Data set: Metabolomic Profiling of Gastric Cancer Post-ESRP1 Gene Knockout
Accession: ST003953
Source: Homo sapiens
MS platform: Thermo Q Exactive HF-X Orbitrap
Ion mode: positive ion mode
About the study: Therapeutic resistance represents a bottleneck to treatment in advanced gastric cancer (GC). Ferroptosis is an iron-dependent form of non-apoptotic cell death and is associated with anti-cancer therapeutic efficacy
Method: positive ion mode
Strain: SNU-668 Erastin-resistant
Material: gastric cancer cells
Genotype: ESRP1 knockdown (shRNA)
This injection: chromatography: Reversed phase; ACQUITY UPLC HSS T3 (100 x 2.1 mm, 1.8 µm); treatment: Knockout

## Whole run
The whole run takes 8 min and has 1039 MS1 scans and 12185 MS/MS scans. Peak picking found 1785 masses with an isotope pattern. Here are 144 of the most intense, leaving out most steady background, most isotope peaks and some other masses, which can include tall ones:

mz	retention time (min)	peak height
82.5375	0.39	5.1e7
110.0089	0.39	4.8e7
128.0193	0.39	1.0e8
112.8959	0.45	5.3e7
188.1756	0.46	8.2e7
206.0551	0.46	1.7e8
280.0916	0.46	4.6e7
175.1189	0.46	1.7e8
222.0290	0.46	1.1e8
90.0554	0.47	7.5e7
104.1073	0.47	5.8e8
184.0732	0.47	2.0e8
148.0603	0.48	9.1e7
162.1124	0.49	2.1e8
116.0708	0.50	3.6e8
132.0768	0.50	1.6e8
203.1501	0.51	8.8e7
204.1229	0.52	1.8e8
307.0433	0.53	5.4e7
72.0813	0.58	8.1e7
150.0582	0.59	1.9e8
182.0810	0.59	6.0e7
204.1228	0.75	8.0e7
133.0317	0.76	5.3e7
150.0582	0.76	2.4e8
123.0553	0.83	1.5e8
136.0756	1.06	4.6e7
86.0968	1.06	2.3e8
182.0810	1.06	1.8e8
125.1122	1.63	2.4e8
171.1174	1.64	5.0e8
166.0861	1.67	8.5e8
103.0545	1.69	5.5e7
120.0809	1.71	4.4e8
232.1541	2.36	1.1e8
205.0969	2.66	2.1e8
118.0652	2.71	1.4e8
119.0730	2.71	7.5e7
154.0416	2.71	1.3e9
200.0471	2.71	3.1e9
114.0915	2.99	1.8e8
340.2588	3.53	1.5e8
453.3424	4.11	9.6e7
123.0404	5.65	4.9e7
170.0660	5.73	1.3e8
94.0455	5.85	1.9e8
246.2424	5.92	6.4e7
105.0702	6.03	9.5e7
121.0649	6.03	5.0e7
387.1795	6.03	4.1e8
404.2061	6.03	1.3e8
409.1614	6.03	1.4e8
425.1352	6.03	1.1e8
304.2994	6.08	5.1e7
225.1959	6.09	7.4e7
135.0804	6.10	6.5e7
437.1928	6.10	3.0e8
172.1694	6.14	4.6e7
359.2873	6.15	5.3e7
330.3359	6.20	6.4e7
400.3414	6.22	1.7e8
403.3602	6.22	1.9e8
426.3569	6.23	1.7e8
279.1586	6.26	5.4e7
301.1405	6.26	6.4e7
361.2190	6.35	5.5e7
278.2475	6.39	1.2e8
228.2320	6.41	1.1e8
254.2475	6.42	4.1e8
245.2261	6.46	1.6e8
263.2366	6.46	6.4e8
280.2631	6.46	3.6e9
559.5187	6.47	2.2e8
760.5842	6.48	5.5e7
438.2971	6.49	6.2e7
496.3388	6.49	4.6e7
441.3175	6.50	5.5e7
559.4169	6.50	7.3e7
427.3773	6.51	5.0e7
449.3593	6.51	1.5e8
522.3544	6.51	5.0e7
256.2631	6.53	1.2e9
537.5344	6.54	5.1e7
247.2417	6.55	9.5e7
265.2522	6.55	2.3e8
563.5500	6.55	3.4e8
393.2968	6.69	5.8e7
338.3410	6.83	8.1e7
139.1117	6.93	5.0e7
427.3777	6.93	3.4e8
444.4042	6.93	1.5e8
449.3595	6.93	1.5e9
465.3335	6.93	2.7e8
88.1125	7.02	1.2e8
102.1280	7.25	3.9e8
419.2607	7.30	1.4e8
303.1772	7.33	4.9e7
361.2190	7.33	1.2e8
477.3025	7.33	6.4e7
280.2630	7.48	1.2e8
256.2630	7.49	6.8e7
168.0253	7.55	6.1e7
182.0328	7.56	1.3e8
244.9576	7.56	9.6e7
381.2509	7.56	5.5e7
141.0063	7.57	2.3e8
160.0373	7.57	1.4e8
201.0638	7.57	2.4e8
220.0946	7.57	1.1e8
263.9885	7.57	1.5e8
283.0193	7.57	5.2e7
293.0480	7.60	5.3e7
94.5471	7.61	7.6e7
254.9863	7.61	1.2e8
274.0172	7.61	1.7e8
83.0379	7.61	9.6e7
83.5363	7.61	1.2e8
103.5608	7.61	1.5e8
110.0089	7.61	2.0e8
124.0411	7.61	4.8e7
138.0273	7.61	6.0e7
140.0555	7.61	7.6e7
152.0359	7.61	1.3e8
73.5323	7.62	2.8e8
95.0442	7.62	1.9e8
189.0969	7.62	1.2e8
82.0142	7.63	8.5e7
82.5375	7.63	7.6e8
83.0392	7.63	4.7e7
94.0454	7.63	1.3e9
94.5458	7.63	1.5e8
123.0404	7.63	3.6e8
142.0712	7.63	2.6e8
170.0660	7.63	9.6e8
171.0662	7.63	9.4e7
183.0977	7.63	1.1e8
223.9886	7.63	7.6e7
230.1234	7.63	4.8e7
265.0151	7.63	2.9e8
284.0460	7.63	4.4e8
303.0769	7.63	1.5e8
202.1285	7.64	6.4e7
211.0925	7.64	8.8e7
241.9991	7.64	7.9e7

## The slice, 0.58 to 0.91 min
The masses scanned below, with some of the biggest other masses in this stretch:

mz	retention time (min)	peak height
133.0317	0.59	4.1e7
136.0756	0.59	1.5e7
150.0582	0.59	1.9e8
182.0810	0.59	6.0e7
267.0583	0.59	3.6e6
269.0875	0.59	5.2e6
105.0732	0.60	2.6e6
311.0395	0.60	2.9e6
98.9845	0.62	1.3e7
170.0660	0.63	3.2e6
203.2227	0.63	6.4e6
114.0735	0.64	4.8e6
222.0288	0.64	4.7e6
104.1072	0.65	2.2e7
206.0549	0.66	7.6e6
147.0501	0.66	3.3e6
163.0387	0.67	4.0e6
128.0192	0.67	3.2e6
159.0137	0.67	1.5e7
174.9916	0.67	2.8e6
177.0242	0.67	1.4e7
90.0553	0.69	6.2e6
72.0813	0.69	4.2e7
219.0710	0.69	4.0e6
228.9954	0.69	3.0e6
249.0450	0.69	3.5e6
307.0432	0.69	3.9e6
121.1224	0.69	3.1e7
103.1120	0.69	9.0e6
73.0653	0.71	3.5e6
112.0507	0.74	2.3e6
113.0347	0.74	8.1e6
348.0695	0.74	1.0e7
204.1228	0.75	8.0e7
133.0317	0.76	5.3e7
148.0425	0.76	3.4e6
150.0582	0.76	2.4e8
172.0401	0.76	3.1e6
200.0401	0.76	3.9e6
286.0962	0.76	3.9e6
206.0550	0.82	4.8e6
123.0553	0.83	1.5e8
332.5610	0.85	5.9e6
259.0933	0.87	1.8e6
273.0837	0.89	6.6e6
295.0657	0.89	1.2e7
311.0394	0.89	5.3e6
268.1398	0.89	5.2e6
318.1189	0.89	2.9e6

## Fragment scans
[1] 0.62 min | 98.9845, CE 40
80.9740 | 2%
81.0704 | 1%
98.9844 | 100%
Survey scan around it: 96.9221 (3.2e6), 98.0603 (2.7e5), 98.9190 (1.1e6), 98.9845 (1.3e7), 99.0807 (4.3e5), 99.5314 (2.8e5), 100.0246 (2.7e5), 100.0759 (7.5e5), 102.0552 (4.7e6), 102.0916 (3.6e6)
Composition H4O4P+; not identified further. Possibly formed in the source. (p = 0.91).
Peaks: m/z 80.9740 H2O3P+ (H2O lost); m/z 98.9844 H4O4P+ precursor

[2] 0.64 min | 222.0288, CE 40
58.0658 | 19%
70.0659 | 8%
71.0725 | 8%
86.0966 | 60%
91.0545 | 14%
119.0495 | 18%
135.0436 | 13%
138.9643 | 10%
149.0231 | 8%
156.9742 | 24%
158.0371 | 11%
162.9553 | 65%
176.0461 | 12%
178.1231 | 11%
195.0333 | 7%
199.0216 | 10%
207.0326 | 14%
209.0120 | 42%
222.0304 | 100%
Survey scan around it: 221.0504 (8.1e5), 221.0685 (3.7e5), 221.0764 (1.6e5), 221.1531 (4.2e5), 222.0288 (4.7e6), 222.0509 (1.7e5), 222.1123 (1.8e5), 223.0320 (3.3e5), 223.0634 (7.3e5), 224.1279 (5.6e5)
Best structure, with high confidence: Phosphocholine, C[N+](C)(C)CCOP(=O)([O-])O (C5H14NO4P, [M+K]+). (p = 0.96).
Candidates for C5H14NO4P [M+K]+, with the chance of each: 0.96 Phosphocholine, C[N+](C)(C)CCOP(=O)([O-])O; 0.04 something else
Peaks: m/z 58.0658 C3H8N+ dimethyliminium; m/z 70.0659 C4H8N+; m/z 86.0966 C5H12N+ (H2KO4P lost); m/z 162.9553 C2H5KO4P+ (C3H9N lost); m/z 222.0304 C5H14KNO4P+ precursor

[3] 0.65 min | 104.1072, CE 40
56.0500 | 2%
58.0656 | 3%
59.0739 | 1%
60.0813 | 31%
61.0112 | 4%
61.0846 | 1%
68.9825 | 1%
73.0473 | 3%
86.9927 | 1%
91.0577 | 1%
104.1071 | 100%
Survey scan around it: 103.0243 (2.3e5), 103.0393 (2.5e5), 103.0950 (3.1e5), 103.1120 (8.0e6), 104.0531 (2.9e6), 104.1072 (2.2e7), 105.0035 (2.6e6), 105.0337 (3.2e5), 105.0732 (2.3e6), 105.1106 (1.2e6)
Composition C5H14NO+; not identified further. (p = 0.99). Class: Organonitrogen compounds. Possibly formed in the source.
Peaks: m/z 56.0500 C3H6N+; m/z 58.0656 C3H8N+ (C2H6O lost); m/z 60.0813 C3H10N+ (C2H4O lost); m/z 104.1071 C5H14NO+ precursor

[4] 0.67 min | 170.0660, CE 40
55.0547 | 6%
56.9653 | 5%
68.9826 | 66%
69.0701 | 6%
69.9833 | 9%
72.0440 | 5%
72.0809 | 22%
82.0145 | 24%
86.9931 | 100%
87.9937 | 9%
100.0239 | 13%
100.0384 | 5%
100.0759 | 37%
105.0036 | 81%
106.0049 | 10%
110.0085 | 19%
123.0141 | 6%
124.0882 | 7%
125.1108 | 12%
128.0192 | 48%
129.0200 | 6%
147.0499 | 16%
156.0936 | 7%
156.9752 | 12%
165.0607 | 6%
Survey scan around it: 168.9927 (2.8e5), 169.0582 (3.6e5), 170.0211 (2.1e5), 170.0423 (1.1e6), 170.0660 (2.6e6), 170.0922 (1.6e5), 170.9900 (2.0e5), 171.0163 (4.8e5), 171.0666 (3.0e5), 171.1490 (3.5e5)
Probably not a sample metabolite as such: magnesium adduct ion, MgC6H12NO3+. (p = 0.84)

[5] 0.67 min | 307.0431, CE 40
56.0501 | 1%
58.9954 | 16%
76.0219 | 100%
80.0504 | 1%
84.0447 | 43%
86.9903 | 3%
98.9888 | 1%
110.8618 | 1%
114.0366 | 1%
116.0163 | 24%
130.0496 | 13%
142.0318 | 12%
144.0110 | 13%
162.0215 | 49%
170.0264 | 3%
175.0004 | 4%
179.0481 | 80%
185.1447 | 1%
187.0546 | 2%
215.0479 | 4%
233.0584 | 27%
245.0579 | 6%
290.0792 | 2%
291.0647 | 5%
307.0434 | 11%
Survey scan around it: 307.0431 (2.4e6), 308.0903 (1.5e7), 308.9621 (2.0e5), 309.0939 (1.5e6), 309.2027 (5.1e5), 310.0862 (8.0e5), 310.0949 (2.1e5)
Composition C10H12KN4O5+; not identified further. This ion alone may not settle the call. Some main peaks are unassigned, so the spectrum may be mixed.

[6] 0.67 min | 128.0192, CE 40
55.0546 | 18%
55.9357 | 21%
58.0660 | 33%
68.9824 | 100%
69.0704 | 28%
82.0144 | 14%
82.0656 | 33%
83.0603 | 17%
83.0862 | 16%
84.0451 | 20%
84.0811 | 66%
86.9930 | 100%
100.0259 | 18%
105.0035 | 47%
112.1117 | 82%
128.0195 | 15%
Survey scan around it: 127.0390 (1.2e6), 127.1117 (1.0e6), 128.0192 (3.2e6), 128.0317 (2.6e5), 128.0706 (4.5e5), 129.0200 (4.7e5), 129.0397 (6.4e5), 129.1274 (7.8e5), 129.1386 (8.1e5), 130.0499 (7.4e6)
Probably not a sample metabolite as such: magnesium adduct ion, MgC3H6NO3+. (p = 0.62)

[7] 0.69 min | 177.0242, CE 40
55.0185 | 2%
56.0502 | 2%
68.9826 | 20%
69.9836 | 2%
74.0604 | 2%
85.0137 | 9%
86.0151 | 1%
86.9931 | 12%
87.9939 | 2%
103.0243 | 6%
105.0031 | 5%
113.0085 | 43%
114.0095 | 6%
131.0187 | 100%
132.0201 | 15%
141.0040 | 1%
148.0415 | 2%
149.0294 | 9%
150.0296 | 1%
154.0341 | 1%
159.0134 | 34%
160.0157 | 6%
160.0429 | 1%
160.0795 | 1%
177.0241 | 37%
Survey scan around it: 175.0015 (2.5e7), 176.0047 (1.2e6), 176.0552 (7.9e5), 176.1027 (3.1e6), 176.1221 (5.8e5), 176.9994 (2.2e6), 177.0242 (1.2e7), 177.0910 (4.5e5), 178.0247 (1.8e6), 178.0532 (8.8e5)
Probably not a sample metabolite as such: magnesium adduct ion, MgC4H9O6+. (p = 0.69)

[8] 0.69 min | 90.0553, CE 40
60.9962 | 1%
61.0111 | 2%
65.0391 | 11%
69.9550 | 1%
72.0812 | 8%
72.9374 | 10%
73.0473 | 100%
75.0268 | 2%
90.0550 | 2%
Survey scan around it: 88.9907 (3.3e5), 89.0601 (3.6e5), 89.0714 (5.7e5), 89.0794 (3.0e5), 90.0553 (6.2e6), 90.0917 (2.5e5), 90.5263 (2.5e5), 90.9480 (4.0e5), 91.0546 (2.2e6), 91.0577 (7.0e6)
Reads as siloxane background ion. (p = 0.95)

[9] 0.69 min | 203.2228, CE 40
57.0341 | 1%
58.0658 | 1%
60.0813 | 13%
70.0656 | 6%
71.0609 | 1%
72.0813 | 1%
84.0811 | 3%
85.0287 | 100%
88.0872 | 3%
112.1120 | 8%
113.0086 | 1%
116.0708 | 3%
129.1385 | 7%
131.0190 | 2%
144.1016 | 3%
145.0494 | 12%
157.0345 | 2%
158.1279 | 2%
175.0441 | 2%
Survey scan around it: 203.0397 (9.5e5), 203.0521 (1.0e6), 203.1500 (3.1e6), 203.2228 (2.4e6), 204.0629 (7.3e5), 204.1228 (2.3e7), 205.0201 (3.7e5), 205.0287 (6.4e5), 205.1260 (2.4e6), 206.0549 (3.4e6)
Composition C10H27N4+; not identified further. Some main peaks are unassigned, so the spectrum may be mixed. The spectrum may be mixed.

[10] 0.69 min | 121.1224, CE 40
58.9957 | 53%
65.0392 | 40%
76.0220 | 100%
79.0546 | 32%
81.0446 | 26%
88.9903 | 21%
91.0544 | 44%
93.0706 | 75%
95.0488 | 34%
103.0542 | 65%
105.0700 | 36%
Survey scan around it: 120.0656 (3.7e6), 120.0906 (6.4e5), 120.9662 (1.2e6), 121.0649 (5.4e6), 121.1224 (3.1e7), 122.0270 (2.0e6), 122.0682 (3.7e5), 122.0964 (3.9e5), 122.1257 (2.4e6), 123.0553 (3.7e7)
No confident match or formula.

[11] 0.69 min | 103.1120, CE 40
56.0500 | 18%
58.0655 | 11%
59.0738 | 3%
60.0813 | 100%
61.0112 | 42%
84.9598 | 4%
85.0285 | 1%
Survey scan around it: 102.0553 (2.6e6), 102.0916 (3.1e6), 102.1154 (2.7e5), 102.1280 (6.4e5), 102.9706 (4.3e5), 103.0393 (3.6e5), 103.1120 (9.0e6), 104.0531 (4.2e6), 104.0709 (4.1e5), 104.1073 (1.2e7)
By mass alone: 60.0813 C3H10N+, 58.0655 C3H8N+.

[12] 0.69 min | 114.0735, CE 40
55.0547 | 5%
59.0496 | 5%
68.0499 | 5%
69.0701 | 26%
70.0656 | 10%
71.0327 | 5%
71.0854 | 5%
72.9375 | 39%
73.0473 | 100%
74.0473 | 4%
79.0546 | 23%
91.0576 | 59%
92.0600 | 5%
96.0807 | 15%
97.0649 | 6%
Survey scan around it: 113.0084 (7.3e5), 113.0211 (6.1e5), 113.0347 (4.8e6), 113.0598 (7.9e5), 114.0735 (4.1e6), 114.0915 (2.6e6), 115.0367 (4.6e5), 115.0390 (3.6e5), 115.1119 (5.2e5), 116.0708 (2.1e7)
No annotation.

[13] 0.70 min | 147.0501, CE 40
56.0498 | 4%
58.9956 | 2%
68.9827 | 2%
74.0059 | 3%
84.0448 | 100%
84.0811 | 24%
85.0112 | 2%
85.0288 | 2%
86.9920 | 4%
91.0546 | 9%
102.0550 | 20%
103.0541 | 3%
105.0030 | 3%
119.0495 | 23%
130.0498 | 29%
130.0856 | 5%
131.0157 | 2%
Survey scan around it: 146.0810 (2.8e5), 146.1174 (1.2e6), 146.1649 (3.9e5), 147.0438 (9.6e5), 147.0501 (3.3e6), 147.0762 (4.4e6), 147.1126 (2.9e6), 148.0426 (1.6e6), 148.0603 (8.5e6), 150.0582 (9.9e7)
Unknown. The spectrum may be mixed.

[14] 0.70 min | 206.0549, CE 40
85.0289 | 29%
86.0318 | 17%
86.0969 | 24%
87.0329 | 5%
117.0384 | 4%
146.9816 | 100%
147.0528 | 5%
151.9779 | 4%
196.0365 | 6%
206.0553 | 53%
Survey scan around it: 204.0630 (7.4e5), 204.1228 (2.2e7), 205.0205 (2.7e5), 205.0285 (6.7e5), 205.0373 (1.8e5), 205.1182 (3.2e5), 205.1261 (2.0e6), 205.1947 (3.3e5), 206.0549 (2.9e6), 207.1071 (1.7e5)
Tentatively Phosphocholine, C[N+](C)(C)CCOP(=O)([O-])O (C5H14NO4P, [M+Na]+). (p = 0.65).
Candidates for C5H14NO4P [M+Na]+, with the chance of each: 0.65 Phosphocholine, C[N+](C)(C)CCOP(=O)([O-])O; 0.35 something else
Peaks: m/z 86.0969 C5H12N+ (H2NaO4P lost); m/z 146.9816 C2H5NaO4P+ (C3H9N lost); m/z 206.0553 C5H14NNaO4P+ precursor

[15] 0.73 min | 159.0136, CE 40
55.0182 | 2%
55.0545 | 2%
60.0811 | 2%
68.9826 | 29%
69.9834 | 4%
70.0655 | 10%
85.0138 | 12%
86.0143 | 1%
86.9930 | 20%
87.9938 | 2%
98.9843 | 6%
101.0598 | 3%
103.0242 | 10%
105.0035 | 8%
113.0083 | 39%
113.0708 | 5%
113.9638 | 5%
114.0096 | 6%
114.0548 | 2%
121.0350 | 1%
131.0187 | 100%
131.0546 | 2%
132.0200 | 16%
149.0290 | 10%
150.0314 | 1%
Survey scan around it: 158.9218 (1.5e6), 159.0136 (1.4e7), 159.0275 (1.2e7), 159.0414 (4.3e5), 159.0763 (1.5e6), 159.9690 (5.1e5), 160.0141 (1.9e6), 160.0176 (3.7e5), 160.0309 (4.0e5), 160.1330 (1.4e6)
Mass differences fit CO to 131.0187, CH2O2 to 113.0083. The spectrum may be mixed.

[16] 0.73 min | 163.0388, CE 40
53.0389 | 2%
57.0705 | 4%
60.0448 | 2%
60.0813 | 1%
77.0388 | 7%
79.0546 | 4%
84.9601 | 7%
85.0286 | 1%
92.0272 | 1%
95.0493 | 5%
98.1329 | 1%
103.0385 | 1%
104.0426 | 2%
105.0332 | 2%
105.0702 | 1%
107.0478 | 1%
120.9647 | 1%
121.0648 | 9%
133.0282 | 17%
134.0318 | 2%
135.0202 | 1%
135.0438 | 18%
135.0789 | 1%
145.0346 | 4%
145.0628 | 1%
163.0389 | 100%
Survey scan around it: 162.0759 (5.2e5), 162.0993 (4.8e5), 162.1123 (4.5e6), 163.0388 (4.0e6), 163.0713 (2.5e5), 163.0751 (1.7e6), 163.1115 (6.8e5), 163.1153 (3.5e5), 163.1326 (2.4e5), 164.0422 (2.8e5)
C9H7O3+; most likely C9H6O3 as [M+H]+. No structure assigned. (p = 0.73).
Candidates for C9H6O3 [M+H]+, with the chance of each: 0.22 4-Methylphthalic anhydride, Cc1ccc2c(c1)C(=O)OC2=O; 0.06 cyclopenta[b]pyran-5-yl formate, O=COc1ccc2occcc1-2; 0.05 3-Methylphthalic anhydride, Cc1cccc2c1C(=O)OC2=O; 0.67 something else
Peaks: m/z 77.0388 C6H5+ (C3H2O3 lost); m/z 79.0546 C6H7+ (C3O3 lost); m/z 105.0332 C7H5O+ (C2H2O2 lost); m/z 133.0282 C8H5O2+ (CH2O lost); m/z 135.0438 C8H7O2+ (CO lost); m/z 163.0389 C9H7O3+ precursor

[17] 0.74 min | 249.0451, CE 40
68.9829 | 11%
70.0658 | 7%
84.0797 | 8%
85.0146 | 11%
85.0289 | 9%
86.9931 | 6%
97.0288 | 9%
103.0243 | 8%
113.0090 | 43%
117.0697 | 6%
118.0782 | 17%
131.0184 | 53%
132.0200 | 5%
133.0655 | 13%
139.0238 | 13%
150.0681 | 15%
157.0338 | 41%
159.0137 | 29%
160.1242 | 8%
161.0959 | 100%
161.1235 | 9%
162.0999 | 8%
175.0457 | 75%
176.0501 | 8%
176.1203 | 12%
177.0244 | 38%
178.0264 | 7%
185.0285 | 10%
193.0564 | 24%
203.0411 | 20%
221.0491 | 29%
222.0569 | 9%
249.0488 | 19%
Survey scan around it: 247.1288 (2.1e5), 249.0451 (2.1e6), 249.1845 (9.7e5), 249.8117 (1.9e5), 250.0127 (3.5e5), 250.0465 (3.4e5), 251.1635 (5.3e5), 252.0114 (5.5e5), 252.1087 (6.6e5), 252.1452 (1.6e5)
Mass differences fit CH2O2 to 203.0411, CH2O2 + H2O to 185.0285, C2H2O3 to 175.0457, C6H12O6 to 68.9829. By mass alone: 97.0288 C5H5O2+, 85.0289 C4H5O2+.

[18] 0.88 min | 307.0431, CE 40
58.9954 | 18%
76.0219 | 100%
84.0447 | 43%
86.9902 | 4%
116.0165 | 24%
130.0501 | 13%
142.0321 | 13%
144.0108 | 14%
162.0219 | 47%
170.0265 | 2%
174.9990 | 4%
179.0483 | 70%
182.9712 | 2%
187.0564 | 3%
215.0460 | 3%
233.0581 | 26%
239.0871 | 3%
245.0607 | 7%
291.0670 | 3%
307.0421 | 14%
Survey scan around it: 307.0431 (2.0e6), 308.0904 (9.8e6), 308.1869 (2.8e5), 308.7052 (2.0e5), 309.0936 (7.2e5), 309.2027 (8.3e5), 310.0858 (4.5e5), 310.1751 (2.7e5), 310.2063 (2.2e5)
Composition C10H12KN4O5+; not identified further. This ion alone may not settle the call. Some main peaks are unassigned, so the spectrum may be mixed.

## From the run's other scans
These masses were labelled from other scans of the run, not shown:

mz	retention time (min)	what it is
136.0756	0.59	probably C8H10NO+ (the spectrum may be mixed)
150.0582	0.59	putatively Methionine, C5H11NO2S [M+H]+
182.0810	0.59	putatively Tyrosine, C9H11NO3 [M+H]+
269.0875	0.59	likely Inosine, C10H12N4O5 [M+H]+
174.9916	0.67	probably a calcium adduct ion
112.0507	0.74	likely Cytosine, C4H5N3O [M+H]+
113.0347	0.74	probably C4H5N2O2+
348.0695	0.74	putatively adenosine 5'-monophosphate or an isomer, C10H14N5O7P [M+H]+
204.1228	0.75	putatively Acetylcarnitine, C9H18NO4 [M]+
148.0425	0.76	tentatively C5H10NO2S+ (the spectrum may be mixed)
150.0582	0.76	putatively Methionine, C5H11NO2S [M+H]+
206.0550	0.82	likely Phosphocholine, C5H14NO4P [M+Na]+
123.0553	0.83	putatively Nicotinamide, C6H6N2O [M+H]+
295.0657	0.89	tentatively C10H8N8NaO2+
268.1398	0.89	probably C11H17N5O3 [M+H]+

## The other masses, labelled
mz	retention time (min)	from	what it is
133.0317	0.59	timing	probably [M+H-NH3]+ of the molecule that gives 150.0582 (putatively Methionine)
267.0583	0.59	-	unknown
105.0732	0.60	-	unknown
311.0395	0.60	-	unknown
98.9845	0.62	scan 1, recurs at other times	probably H4O4P+ (perhaps background, or a peak's tail)
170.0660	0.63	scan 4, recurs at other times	probably a magnesium adduct ion (perhaps background, or a peak's tail)
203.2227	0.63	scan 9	probably C10H27N4+ (the spectrum may be mixed)
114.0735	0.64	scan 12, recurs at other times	unknown (perhaps background, or a peak's tail)
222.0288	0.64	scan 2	Phosphocholine, C5H14NO4P [M+K]+
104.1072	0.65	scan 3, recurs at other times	C5H14NO+ (perhaps background, or a peak's tail)
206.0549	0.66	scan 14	tentatively Phosphocholine, C5H14NO4P [M+Na]+
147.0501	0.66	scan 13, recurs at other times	unknown (perhaps background, or a peak's tail)
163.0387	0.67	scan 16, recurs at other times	probably C9H6O3 [M+H]+ (perhaps background, or a peak's tail)
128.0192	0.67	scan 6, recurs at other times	probably a magnesium adduct ion (perhaps background, or a peak's tail)
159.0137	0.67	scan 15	unknown
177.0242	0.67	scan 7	probably a magnesium adduct ion
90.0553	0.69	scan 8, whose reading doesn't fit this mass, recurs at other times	unknown (perhaps background, or a peak's tail)
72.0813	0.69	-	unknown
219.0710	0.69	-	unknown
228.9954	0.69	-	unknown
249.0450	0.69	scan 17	unknown
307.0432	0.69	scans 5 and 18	probably C10H12KN4O5+ (the spectrum may be mixed)
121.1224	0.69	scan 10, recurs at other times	unknown (perhaps background, or a peak's tail)
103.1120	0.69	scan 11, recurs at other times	unknown (perhaps background, or a peak's tail)
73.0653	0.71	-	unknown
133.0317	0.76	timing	probably [M+H-NH3]+ of the molecule that gives 150.0582 (putatively Methionine)
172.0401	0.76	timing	probably [M+Na]+ of the molecule that gives 150.0582 (putatively Methionine)
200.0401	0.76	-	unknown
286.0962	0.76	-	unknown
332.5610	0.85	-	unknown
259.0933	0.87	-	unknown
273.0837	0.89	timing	probably [M+H]+ of the molecule that gives 295.0657 (tentatively C10H8N8O2)
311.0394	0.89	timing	probably [M+K]+ of the molecule that gives 295.0657 (tentatively C10H8N8O2)
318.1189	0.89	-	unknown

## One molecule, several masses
- At 0.59 min, 2 masses probably come from one molecule, putatively Methionine (C5H11NO2S): 150.0582 [M+H]+ and 133.0317 [M+H-NH3]+.
- At 0.76 min, 3 masses probably come from one molecule, putatively Methionine (C5H11NO2S): 150.0582 [M+H]+, 172.0401 [M+Na]+ and 133.0317 [M+H-NH3]+.
- At 0.89 min, 3 masses probably come from one molecule, C10H8N8O2: 295.0657 [M+Na]+, 273.0837 [M+H]+ and 311.0394 [M+K]+.